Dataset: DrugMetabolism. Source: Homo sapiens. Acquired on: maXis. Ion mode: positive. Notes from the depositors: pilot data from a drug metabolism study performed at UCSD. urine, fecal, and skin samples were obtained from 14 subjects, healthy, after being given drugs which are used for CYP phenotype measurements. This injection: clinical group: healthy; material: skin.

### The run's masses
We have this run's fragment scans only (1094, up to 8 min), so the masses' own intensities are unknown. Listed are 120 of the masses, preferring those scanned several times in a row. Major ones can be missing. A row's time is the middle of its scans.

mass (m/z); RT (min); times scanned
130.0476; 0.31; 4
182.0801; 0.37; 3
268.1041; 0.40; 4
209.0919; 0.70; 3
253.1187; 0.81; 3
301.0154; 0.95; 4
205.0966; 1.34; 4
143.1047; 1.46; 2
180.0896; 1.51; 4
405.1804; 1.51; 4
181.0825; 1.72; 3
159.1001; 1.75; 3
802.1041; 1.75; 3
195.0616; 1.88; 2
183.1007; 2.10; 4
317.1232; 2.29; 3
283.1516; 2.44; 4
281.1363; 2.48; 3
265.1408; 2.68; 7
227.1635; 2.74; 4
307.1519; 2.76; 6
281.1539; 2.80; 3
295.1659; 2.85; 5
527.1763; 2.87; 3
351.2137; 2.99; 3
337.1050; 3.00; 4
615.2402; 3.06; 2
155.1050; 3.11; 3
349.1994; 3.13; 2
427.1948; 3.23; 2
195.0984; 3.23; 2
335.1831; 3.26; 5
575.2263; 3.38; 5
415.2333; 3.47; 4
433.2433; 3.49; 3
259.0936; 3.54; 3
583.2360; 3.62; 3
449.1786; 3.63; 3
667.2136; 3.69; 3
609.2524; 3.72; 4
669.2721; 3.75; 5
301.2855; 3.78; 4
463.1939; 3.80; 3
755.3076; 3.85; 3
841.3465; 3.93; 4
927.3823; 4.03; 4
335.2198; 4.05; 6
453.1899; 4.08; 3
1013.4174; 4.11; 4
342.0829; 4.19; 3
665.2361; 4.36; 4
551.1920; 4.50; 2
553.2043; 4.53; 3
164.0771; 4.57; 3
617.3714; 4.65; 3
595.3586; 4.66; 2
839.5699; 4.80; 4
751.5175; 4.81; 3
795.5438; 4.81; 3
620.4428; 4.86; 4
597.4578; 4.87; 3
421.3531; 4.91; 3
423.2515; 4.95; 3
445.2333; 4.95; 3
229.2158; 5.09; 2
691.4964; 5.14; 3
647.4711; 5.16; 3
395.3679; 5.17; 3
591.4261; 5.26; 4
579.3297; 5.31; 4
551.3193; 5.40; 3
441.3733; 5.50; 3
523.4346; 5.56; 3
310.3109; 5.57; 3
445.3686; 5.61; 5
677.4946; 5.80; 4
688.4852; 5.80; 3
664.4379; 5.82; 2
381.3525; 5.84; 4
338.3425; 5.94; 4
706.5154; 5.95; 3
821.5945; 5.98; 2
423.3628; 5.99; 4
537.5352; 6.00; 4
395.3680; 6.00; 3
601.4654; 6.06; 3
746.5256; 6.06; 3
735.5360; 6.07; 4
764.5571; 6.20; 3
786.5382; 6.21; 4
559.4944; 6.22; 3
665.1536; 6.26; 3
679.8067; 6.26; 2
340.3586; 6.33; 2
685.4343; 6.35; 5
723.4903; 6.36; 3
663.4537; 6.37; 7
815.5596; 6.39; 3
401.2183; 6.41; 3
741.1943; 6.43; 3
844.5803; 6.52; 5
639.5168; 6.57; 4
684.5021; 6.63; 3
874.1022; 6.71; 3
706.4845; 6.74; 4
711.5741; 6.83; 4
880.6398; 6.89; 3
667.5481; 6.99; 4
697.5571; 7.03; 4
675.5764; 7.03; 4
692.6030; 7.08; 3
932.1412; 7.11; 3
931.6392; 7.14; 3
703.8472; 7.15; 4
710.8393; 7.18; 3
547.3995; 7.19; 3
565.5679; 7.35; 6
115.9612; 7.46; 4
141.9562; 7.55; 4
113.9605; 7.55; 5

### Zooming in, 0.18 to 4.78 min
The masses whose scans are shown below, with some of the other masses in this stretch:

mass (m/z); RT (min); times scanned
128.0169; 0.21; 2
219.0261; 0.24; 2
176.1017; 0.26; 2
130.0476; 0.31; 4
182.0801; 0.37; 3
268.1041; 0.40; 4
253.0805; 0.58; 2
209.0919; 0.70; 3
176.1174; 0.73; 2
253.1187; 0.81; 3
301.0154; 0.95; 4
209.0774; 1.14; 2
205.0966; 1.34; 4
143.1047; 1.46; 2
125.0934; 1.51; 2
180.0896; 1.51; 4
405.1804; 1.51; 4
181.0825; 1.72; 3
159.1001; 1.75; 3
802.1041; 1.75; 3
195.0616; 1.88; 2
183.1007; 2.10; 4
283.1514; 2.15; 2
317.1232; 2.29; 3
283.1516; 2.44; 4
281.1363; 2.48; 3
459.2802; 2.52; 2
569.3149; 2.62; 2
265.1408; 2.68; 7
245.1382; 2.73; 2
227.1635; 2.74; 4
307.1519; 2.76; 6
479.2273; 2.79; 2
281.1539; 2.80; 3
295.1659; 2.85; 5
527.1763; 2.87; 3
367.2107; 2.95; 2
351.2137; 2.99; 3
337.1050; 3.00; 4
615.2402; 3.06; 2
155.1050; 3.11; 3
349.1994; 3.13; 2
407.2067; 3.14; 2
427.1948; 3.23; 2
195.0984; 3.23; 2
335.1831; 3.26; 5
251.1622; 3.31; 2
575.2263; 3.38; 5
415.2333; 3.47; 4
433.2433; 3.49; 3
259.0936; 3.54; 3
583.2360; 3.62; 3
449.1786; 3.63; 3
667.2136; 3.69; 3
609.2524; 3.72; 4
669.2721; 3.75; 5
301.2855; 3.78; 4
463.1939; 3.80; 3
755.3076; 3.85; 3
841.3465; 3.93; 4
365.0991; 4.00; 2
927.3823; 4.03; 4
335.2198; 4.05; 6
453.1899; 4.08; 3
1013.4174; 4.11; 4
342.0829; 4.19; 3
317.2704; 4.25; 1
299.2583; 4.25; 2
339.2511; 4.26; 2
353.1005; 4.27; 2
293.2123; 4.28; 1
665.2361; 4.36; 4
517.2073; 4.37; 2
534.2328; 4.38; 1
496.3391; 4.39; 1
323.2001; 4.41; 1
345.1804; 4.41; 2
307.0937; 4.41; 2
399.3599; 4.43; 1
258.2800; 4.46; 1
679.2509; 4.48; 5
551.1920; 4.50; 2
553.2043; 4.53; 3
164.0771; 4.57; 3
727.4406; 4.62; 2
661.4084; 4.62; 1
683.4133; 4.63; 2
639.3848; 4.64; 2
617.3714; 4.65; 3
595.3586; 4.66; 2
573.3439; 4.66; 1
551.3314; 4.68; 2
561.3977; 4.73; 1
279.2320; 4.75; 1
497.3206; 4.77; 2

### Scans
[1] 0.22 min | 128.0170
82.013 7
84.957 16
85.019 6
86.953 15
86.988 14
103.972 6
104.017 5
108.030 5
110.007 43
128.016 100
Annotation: Precursor loses H2O to 110.007. Ion formula C5H6NOS+; adduct and structure open. This scan alone may not settle the call.

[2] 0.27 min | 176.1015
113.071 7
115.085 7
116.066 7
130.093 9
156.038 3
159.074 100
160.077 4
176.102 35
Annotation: Precursor loses NH3 to 159.074. [M+H]+ of C6H13N3O3, probably Citrulline, NC(=O)NCCCC(N)C(=O)O. Class: Carboxylic acids and derivatives. This scan alone may not settle the call.
Candidates for C6H13N3O3 [M+H]+, with the chance of each: Citrulline, NC(=O)NCCCC(N)C(=O)O 0.84 | not listed 0.16

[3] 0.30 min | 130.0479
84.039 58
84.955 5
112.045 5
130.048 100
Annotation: Ion formula C3H9NNaO3+; adduct and structure open. This scan alone may not settle the call.

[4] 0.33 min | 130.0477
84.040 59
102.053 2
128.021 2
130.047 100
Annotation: Ion formula C3H9NNaO3+; adduct and structure open. This scan alone may not settle the call.

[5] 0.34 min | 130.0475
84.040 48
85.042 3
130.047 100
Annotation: Ion formula C3H9NNaO3+; adduct and structure open. This scan alone may not settle the call.

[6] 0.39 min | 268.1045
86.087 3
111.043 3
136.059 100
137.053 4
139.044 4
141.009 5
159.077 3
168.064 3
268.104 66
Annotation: Tentatively Adenosine, Nc1ncnc2c1ncn2C1OC(CO)C(O)C1O or a related isomer (C10H13N5O4, [M+H]+).
Candidates for C10H13N5O4 [M+H]+, with the chance of each: Adenosine, Nc1ncnc2c1ncn2C1OC(CO)C(O)C1O 0.39 | 5-[(6-aminopurin-9-yl)methyl]oxolane-2,3,4-triol, Nc1ncnc2c1ncn2CC1OC(O)C(O)C1O 0.06 | not listed 0.55

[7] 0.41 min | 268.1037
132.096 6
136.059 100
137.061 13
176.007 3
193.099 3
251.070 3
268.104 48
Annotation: Precursor loses C5H8O4 to 136.059. Tentative composition C10H14N5O4+. Class: Purine nucleosides.
Candidates for C10H13N5O4 [M+H]+, with the chance of each: Adenosine, Nc1ncnc2c1ncn2C1OC(CO)C(O)C1O 0.29 | 2-(6-aminopurin-9-yl)-5-methoxyoxolane-3,4-diol, COC1OC(n2cnc3c(N)ncnc32)C(O)C1O 0.03 | not listed 0.68

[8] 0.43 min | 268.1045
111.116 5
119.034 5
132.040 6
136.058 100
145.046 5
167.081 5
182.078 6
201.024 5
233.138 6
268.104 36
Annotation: Assigned ions: 167.081 C8H11N2O2+, 132.040 C3H6N3O3+. Tentative composition C10H14N5O4+.
Candidates for C10H13N5O4 [M+H]+, with the chance of each: Adenosine, Nc1ncnc2c1ncn2C1OC(CO)C(O)C1O 0.29 | not listed 0.71

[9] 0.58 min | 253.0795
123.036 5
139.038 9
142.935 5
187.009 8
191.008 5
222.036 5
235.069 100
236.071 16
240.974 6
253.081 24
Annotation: Precursor loses H2O to 235.069. Ranked ion formulas (unconfirmed): C11H13N2O5+, score 0.54. Top candidate: [M+H]+ of C11H12N2O5.

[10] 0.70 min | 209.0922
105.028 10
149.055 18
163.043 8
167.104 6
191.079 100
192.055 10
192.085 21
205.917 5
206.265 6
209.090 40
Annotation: C10H13N2O3+; most likely C10H12N2O3 as [M+H]+. No structure assigned. This scan alone may not settle the call.
Candidates for C10H12N2O3 [M+H]+, with the chance of each: 2,3-dihydro-1,4-benzodioxin-6-ylmethylurea, NC(=O)NCc1ccc2c(c1)OCCO2 0.12 | not listed 0.88

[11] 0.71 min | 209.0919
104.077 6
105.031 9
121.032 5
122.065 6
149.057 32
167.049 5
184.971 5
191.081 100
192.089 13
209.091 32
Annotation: Precursor loses H2O to 191.081. Tentative composition C10H13N2O3+.

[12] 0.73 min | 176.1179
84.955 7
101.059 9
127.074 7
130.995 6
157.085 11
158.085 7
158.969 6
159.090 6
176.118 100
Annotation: Precursor loses NH3 to 159.090. Tentative composition C10H14N3+.

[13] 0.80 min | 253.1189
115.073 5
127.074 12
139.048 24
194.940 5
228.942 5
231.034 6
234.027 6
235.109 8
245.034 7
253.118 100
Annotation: Precursor loses H2O to 235.109. Tentative composition C12H17N2O4+. This scan alone may not settle the call.

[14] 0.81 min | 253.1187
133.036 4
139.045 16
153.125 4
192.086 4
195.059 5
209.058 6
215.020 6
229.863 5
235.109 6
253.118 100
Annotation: Precursor loses H2O to 235.109. Tentative composition C12H17N2O4+. This scan alone may not settle the call.

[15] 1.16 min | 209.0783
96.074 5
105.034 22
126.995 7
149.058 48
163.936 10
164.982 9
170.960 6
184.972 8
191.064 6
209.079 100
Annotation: Precursor loses C2H4O2 to 149.058. Tentative composition C9H14NaO4+.

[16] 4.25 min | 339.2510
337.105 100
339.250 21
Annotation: Tentative composition C18H36NaO4+. Some main peaks are unassigned, so the spectrum may be mixed.

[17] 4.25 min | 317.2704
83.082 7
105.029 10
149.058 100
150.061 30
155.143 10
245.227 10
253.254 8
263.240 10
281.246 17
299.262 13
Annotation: Precursor loses 2 H2O to 281.246. Fragment formulas: 281.246 C18H33O2+, 245.227 C18H29+. C18H37O4+; most likely C18H36O4 as [M+H]+. No structure assigned. Some main peaks are unassigned, so the spectrum may be mixed.

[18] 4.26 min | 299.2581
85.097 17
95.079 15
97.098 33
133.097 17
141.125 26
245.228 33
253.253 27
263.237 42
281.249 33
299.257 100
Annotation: Precursor loses H2O to 281.249, 2 H2O to 263.237, CH2O2 to 253.253. Assigned product ions: 281.249 C18H33O2+, 263.237 C18H31O+. Ion formula C18H35O3+; adduct and structure open.

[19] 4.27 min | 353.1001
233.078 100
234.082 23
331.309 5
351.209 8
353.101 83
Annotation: C18H18NaO6+; most likely C18H18O6 as [M+Na]+. No structure assigned. This scan alone may not settle the call.
Candidates for C18H18O6 [M+Na]+, with the chance of each: 4-(2-hydroxybenzoyl)oxybutyl 2-hydroxybenzoate, O=C(OCCCCOC(=O)c1ccccc1O)c1ccccc1O (in silico) 0.14 | 3-(2-hydroxybenzoyl)oxybutyl 2-hydroxybenzoate, CC(CCOC(=O)c1ccccc1O)OC(=O)c1ccccc1O 0.05 | not listed 0.81

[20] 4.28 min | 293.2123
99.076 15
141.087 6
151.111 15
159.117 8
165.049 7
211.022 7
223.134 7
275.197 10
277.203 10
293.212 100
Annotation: Ion formula C18H29O3+; adduct and structure open. This scan alone may not settle the call.

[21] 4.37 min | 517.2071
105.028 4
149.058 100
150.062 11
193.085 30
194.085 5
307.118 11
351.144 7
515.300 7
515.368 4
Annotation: Tentative composition C27H33O10+.
Candidates for C27H32O10 [M+H]+, with the chance of each: O=C(CCCC(=O)OCCOCCOC(=O)c1ccccc1)OCCOCCOC(=O)c1ccccc1 (in silico) 0.17 | not listed 0.83

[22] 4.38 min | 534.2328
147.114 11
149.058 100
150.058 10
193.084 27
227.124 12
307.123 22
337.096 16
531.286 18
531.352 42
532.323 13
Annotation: Ion formula C27H36NO10+; adduct and structure open. Class: Benzene and substituted derivatives. This scan alone may not settle the call.

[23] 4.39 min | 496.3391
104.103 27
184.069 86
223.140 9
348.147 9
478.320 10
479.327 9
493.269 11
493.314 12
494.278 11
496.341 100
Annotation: Ion formula C24H51NO7P+; adduct and structure open.

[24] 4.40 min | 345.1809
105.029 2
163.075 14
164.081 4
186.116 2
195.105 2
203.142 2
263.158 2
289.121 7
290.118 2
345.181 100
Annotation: C19H25N2O4+; most likely C19H24N2O4 as [M+H]+. No structure assigned. This scan alone may not settle the call.

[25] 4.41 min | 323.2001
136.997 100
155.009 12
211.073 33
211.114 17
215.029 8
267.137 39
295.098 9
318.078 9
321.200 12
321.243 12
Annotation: Precursor loses C4H8 to 267.137. Tentative composition C15H32O5P+. This scan alone may not settle the call. Some main peaks are unassigned, so the spectrum may be mixed.

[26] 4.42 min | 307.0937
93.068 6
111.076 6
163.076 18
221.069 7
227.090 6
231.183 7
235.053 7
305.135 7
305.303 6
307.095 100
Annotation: Tentative composition C17H16NaO4+. This scan alone may not settle the call.

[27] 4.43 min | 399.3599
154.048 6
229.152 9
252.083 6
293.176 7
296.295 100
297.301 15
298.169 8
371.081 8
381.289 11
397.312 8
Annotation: Tentative composition C23H47N2O3+.
Candidates for C23H46N2O3 [M+H]+, with the chance of each: pendecamaine, CCCCCCCCCCCCCCCC(=O)NCCC[N+](C)(C)CC(=O)[O-] 0.47 | not listed 0.53

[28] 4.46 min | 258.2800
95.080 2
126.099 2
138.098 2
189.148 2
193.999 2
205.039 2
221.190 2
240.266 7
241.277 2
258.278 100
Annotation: Tentative composition C16H36NO+. This scan alone may not settle the call.

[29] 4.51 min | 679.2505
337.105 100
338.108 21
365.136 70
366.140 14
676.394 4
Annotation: Tentative composition C38H40NaO10+. Another ion of the same compound would help confirm this.

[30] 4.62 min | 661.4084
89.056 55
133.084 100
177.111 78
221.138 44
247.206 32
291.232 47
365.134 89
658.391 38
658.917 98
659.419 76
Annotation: No annotation.

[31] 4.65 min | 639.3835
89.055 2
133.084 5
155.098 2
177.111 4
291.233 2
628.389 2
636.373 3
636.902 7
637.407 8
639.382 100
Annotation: No confident match or formula.

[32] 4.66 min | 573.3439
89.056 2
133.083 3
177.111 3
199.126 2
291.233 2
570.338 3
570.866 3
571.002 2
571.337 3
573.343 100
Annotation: Unknown.

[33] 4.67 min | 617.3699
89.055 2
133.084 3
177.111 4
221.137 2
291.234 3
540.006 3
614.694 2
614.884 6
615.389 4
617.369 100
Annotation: Tentative composition C28H57O14+. This scan alone may not settle the call.

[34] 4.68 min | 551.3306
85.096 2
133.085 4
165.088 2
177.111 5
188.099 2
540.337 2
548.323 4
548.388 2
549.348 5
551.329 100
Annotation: No annotation.

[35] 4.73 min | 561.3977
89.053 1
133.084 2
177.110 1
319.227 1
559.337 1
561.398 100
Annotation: Likely Octaethylene glycol monododecyl ether, CCCCCCCCCCCCOCCOCCOCCOCCOCCOCCOCCOCCO or a close isomer (C28H58O9, [M+Na]+).

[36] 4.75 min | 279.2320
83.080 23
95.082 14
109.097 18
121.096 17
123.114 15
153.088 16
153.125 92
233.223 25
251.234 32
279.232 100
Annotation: Tentative composition C18H31O2+.

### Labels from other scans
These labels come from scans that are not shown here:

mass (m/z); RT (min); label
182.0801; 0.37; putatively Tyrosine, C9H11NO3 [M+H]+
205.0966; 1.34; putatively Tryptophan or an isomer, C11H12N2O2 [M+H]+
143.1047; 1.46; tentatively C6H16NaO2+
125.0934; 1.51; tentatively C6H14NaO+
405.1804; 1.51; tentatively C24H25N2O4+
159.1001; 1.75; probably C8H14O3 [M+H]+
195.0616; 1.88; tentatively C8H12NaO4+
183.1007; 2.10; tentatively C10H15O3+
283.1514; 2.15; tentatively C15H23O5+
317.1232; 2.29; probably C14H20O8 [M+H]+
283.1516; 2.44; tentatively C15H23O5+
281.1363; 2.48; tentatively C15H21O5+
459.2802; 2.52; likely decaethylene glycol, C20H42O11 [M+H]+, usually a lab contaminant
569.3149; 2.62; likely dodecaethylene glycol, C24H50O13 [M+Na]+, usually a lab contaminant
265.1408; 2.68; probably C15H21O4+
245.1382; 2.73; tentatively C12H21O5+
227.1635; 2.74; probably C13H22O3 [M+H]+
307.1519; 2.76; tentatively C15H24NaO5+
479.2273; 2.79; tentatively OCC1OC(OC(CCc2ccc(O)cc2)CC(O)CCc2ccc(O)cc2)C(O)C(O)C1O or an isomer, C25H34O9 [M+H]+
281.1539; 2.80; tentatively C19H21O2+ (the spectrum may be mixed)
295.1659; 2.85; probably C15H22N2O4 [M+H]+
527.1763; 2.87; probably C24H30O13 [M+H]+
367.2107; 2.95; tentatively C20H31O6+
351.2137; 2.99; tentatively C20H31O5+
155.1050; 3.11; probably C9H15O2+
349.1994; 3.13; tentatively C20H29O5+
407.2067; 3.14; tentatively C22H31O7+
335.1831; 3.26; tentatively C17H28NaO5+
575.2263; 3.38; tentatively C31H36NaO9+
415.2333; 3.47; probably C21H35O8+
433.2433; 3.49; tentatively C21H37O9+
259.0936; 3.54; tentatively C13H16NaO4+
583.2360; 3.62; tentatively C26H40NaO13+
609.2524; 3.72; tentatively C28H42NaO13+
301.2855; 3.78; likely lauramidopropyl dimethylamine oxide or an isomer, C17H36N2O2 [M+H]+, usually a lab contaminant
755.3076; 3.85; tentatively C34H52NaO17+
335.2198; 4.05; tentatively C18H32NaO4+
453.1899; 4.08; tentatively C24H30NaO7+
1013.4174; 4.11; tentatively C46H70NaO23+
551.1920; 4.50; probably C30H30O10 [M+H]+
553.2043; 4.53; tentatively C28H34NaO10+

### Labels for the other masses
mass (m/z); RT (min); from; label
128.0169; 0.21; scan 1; probably C5H6NOS+
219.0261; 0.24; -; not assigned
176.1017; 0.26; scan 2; likely Citrulline, C6H13N3O3 [M+H]+
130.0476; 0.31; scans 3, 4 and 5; probably C3H9NNaO3+
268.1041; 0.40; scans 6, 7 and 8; tentatively Adenosine or an isomer, C10H13N5O4 [M+H]+
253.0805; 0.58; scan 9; not assigned
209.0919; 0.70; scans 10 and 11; probably C10H12N2O3 [M+H]+
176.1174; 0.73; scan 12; tentatively C10H14N3+
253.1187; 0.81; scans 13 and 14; tentatively C12H17N2O4+
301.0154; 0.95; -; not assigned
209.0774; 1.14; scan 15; tentatively C9H14NaO4+
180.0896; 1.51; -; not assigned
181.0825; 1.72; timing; probably [M+Na]+ of the molecule that gives 159.1001 (C8H14O3)
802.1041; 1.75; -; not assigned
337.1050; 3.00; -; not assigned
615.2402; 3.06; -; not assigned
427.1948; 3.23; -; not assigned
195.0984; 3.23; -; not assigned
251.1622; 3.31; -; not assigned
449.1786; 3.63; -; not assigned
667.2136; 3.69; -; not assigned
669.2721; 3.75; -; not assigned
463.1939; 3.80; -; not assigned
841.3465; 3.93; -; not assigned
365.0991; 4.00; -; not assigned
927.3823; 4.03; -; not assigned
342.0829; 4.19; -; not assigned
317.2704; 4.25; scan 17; probably C18H36O4 [M+H]+ (the spectrum may be mixed)
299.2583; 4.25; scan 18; probably C18H35O3+
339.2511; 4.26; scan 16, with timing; probably [M+Na]+ of the molecule that gives 317.2704 (C18H36O4)
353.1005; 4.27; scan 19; probably C18H18O6 [M+Na]+
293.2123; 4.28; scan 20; probably C18H29O3+
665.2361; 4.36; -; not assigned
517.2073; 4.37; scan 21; tentatively C27H33O10+
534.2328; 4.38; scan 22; probably C27H36NO10+
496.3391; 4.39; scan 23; probably C24H51NO7P+
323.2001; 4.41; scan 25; tentatively C15H32O5P+ (the spectrum may be mixed)
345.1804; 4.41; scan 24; probably C19H24N2O4 [M+H]+
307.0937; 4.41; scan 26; tentatively C17H16NaO4+
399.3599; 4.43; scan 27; tentatively C23H47N2O3+
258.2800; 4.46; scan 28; tentatively C16H36NO+
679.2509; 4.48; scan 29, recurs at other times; tentatively C38H40NaO10+ (perhaps background, or a peak's tail)
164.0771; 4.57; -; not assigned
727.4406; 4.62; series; probably a PEG-type polymer or detergent, one of a series 44.026 Da apart in neutral mass
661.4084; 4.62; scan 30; not assigned
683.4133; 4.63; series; probably a PEG-type polymer or detergent, one of a series 44.026 Da apart in neutral mass
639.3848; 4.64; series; probably a PEG-type polymer or detergent, one of a series 44.026 Da apart in neutral mass
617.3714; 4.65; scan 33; tentatively C28H57O14+, in a PEG-type series, so probably a contaminant
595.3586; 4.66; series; probably a PEG-type polymer or detergent, one of a series 44.026 Da apart in neutral mass
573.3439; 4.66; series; probably a PEG-type polymer or detergent, one of a series 44.026 Da apart in neutral mass
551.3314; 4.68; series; probably a PEG-type polymer or detergent, one of a series 44.026 Da apart in neutral mass
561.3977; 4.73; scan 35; likely Octaethylene glycol monododecyl ether or an isomer, C28H58O9 [M+Na]+, usually a lab contaminant
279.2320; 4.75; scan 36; tentatively C18H31O2+
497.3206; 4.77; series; probably a PEG-type polymer or detergent, one of a series 44.026 Da apart in neutral mass

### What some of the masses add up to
- At 1.75 min, 2 masses probably come from one molecule, C8H14O3: 159.1001 [M+H]+ and 181.0825 [M+Na]+.
- At 4.25 min, 2 masses probably come from one molecule, C18H36O4: 317.2704 [M+H]+ and 339.2511 [M+Na]+.